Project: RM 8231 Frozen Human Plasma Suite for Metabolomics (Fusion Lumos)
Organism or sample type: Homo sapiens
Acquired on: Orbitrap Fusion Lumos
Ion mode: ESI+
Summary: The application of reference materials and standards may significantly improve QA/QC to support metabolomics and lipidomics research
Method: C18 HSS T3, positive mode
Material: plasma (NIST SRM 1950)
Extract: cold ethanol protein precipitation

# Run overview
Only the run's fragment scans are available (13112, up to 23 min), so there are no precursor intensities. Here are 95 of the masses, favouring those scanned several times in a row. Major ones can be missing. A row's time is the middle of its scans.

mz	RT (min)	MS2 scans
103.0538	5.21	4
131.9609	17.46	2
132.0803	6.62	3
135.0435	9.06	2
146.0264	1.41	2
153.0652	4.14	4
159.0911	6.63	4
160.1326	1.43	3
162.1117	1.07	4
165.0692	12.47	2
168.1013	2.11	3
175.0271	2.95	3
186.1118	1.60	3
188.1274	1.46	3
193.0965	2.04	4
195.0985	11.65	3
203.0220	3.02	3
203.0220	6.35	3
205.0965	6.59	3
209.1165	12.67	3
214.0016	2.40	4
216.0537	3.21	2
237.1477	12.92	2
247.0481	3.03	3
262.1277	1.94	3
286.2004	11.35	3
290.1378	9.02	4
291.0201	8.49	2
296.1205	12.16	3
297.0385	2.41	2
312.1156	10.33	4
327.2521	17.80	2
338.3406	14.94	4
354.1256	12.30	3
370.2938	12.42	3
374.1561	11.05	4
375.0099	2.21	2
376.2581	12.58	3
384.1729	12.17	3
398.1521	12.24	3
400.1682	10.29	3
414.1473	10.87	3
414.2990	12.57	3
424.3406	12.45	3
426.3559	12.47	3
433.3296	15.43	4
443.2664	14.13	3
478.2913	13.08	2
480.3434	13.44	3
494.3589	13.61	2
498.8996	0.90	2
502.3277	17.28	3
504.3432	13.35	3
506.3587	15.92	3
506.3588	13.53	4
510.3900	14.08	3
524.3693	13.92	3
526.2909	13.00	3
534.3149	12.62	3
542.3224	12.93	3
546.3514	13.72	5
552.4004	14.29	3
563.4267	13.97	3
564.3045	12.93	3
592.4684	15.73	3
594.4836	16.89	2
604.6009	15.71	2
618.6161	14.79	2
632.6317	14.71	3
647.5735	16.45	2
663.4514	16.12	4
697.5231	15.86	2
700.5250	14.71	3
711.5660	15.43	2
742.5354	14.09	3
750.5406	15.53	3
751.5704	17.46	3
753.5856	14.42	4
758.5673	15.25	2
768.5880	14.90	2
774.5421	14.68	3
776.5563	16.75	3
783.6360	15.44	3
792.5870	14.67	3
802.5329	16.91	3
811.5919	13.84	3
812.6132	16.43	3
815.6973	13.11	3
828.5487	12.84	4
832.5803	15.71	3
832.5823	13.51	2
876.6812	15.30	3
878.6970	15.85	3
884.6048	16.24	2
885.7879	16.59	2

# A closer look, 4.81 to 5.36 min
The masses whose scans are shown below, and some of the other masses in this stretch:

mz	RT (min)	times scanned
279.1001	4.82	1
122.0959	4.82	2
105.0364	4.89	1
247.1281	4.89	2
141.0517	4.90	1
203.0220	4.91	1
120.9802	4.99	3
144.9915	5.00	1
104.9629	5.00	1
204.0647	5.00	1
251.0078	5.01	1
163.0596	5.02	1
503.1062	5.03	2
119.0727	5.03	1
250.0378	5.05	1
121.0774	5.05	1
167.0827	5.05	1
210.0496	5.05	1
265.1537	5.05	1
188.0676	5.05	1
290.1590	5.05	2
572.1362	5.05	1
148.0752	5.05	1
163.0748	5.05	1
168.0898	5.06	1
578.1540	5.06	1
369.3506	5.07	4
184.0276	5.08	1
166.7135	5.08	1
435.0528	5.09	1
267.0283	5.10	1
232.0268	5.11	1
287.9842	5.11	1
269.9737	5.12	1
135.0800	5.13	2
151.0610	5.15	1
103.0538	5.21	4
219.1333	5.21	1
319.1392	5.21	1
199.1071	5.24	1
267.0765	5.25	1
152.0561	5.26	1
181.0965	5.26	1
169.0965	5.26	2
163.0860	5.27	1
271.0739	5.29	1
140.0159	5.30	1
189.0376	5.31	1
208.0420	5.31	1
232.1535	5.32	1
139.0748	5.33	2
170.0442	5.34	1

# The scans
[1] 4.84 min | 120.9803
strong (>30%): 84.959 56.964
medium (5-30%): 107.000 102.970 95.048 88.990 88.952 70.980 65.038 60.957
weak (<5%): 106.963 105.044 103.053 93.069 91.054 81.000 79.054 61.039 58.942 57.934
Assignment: Reads as calcium adduct ion (CaCH5O4+).

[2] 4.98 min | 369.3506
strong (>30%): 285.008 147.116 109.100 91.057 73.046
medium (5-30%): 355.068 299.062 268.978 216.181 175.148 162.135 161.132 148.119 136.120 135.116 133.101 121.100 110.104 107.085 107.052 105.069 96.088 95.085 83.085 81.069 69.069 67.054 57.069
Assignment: Ion formula C27H45+; adduct and structure open. This scan alone may not settle the call. Some main peaks are unassigned, so the spectrum may be mixed.

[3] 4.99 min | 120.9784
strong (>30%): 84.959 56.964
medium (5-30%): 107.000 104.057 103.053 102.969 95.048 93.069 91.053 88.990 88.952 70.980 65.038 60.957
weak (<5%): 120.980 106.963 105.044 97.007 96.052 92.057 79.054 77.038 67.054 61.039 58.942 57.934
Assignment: Mass differences fit CH4O to 88.952, C2H4O2 to 60.957. No confident formula. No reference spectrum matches.

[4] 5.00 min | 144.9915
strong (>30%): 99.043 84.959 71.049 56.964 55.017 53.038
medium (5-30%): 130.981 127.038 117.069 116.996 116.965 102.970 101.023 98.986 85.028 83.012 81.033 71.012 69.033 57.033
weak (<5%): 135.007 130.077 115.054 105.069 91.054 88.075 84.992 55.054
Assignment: By mass alone: 83.012 C4H3O2+, 71.012 C3H3O2+. No confident formula. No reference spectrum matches.

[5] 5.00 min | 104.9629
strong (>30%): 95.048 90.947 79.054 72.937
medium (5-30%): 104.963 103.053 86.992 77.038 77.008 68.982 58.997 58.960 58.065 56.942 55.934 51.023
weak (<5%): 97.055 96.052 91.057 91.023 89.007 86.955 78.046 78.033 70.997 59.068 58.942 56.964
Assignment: Mass differences fit CH4O to 72.937. No confident formula. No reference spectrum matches.

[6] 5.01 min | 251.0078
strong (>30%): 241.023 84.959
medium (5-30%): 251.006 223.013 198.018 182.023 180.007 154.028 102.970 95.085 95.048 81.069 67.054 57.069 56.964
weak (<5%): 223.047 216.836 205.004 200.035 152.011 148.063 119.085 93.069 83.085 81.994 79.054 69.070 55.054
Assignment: Reads as calcium adduct ion (CaC7H7N4O4+).

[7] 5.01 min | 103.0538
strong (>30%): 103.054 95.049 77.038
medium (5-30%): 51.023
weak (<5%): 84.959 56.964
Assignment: Ion formula C8H7+; adduct and structure open. May be an in-source fragment.

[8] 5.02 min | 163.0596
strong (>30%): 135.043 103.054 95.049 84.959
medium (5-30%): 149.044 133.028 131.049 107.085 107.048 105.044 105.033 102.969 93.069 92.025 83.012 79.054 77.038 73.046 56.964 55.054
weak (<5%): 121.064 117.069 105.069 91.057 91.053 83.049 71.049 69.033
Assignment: Ion formula probably C6H11O5+. Some main peaks are unassigned, so the spectrum may be mixed.

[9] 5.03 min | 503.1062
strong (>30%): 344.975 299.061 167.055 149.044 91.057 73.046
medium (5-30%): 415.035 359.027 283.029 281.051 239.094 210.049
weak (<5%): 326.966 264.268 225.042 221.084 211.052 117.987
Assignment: By mass alone: 167.055 C6H7N4O2+, 149.044 C6H5N4O+. No confident formula. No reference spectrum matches.

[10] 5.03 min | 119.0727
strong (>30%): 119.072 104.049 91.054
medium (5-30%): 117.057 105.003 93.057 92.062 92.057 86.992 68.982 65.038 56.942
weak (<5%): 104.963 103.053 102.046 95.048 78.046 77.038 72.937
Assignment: Mass differences fit HCN to 92.062. By mass alone: 104.049 C7H6N+, 91.054 C7H7+, 65.038 C5H5+. Commonly read as 91.054 (benzyl or tropylium), though other structures fit. No confident formula. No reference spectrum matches.

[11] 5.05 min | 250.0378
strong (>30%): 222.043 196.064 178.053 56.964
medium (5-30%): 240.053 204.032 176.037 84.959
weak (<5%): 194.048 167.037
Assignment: Reads as calcium adduct ion (CaC10H12NO4+).

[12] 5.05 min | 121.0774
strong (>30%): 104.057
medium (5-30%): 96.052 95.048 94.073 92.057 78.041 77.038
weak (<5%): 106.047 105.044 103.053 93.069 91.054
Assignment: By mass alone: 77.038 C6H5+. No confident formula. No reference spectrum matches.

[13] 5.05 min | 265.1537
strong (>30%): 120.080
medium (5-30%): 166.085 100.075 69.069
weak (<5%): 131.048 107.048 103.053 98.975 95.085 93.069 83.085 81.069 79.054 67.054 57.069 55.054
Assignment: Tentatively 2-(5-aminopentanoylamino)-3-phenylpropanoic acid, NCCCCC(=O)NC(Cc1ccccc1)C(=O)O or a related isomer (C14H20N2O3, [M+H]+).
Structure candidates for C14H20N2O3 [M+H]+, most likely first: 0.23 2-(5-aminopentanoylamino)-3-phenylpropanoic acid, NCCCCC(=O)NC(Cc1ccccc1)C(=O)O; 0.11 2-(4-aminopentanoylamino)-3-phenylpropanoic acid, CC(N)CCC(=O)NC(Cc1ccccc1)C(=O)O; 0.04 2-[(4-amino-2-methylbutanoyl)amino]-3-phenylpropanoic acid, CC(CCN)C(=O)NC(Cc1ccccc1)C(=O)O; 0.62 none of these
Annotated peaks: m/z 69.069 C5H9+; m/z 100.075 C5H10NO+; m/z 103.053 C8H7+; m/z 120.080 C8H10N+; m/z 166.085 C9H12NO2+

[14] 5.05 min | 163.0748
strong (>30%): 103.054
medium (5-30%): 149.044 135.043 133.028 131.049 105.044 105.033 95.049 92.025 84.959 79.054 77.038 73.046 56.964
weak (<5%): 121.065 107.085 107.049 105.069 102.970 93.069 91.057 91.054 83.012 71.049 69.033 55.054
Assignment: Ion formula C10H11O2+; adduct and structure open.
Annotated peaks: m/z 77.038 C6H5+; m/z 79.054 C6H7+; m/z 83.012 C4H3O2+; m/z 95.049 C6H7O+; m/z 103.054 C8H7+; m/z 105.033 C7H5O+; m/z 131.049 C9H7O+; m/z 133.028 C8H5O2+; m/z 135.043 C8H7O2+

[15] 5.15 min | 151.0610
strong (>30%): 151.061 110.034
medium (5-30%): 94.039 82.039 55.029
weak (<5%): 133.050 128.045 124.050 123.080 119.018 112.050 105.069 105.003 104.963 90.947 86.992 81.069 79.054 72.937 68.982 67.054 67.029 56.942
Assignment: Ion formula C6H7N4O+; adduct and structure open. Class: Imidazopyrimidines.
Annotated peaks: m/z 55.029 C2H3N2+; m/z 82.039 C3H4N3+; m/z 94.039 C4H4N3+; m/z 110.034 C4H4N3O+; m/z 151.061 C6H7N4O+ precursor

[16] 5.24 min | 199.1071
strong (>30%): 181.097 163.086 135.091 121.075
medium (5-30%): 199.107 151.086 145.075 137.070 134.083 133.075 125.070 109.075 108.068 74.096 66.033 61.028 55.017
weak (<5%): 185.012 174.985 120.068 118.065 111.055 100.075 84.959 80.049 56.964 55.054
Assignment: C9H15N2O3+; most likely C9H14N2O3 as [M+H]+. No structure assigned.
Structure candidates for C9H14N2O3 [M+H]+, most likely first: 0.16 4-(6-methylpyrazin-2-yl)butane-1,2,3-triol, Cc1cncc(CC(O)C(O)CO)n1; 0.13 2-Methyl-3-(2',3',4'-trihydroxybutyl)pyrazine, Cc1nccnc1CC(O)C(O)CO; 0.71 none of these
Annotated peaks: m/z 55.017 C3H3O+; m/z 61.028 C2H5O2+; m/z 66.033 C4H4N+; m/z 74.096 C4H12N+; m/z 108.068 C6H8N2+•; m/z 109.075 C6H9N2+; m/z 111.055 C5H7N2O+; m/z 121.075 C7H9N2+; m/z 125.070 C6H9N2O+; m/z 133.075 C8H9N2+; m/z 135.091 C8H11N2+; m/z 137.070 C7H9N2O+; m/z 145.075 C9H9N2+; m/z 151.086 C8H11N2O+; m/z 163.086 C9H11N2O+; m/z 181.097 C9H13N2O2+; m/z 199.107 C9H15N2O3+ precursor

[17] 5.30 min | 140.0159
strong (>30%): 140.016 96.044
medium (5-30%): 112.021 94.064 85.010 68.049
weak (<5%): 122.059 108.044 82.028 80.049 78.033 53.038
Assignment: Ion formula C6H6NOS+; adduct and structure open.
Annotated peaks: m/z 68.049 C4H6N+; m/z 80.049 C5H6N+; m/z 85.010 C4H5S+; m/z 96.044 C5H6NO+; m/z 112.021 C5H6NS+; m/z 140.016 C6H6NOS+ precursor

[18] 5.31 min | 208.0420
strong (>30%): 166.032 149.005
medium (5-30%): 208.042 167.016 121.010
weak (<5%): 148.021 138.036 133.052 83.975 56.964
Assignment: C10H10NO2S+; most likely C10H9NO2S as [M+H]+. No structure assigned.
Structure candidates for C10H9NO2S [M+H]+, most likely first: 0.14 N-(3-hydroxy-1-benzothiophen-5-yl)acetamide, CC(=O)Nc1ccc2scc(O)c2c1; 0.86 none of these
Annotated peaks: m/z 121.010 C7H5S+; m/z 149.005 C8H5OS+; m/z 166.032 C8H8NOS+; m/z 167.016 C8H7O2S+; m/z 208.042 C10H10NO2S+ precursor

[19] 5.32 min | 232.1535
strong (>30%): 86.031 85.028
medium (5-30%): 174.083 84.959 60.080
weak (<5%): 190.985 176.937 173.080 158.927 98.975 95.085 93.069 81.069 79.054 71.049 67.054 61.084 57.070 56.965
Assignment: CAR 4:0, C11H21NO4, [M+H]+; acylcarnitine by its class-specific fragments.
Annotated peaks: m/z 60.080 C3H10N+; m/z 85.028 C4H5O2+

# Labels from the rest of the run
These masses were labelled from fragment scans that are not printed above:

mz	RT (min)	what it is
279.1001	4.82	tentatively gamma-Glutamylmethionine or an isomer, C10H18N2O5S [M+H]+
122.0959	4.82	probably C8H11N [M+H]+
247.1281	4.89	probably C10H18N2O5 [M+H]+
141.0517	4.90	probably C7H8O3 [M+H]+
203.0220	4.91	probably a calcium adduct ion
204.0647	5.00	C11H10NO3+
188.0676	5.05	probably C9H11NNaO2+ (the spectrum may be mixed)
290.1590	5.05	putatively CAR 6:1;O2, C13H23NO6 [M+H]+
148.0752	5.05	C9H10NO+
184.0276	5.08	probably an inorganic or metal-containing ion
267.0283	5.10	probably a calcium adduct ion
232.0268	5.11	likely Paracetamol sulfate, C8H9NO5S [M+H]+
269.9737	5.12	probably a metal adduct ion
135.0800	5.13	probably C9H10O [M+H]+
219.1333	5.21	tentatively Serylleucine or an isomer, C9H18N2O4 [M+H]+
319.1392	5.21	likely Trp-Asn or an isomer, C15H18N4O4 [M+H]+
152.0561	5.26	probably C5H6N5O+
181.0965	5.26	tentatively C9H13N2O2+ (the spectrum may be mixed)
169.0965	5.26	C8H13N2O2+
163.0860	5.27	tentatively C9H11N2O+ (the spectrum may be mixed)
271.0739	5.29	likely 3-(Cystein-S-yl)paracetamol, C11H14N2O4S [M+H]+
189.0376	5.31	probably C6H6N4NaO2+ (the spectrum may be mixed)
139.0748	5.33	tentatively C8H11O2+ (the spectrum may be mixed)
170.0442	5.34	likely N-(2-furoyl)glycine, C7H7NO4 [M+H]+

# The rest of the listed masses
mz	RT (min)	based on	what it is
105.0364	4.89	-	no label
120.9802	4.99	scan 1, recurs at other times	probably a calcium adduct ion (perhaps background, or a peak's tail)
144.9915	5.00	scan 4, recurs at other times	no label (perhaps background, or a peak's tail)
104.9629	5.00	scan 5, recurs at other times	no label (perhaps background, or a peak's tail)
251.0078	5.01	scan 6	probably a calcium adduct ion
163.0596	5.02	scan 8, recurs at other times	tentatively C6H11O5+ (the spectrum may be mixed) (perhaps background, or a peak's tail)
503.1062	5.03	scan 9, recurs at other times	no label (perhaps background, or a peak's tail)
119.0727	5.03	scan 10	no label
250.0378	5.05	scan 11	probably a calcium adduct ion
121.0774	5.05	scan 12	no label
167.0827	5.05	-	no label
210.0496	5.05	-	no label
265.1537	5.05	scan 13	tentatively 2-(5-aminopentanoylamino)-3-phenylpropanoic acid or an isomer, C14H20N2O3 [M+H]+
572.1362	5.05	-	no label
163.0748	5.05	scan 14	C10H11O2+
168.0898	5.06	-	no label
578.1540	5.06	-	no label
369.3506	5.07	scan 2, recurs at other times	probably C27H45+ (the spectrum may be mixed) (perhaps background, or a peak's tail)
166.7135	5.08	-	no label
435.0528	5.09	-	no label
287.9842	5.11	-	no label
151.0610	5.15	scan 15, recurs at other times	C6H7N4O+ (perhaps background, or a peak's tail)
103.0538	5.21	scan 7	probably C8H7+
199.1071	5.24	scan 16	probably C9H14N2O3 [M+H]+
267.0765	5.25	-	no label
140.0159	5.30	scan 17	C6H6NOS+
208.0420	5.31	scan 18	probably C10H9NO2S [M+H]+
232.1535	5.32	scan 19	CAR 4:0, C11H21NO4 [M+H]+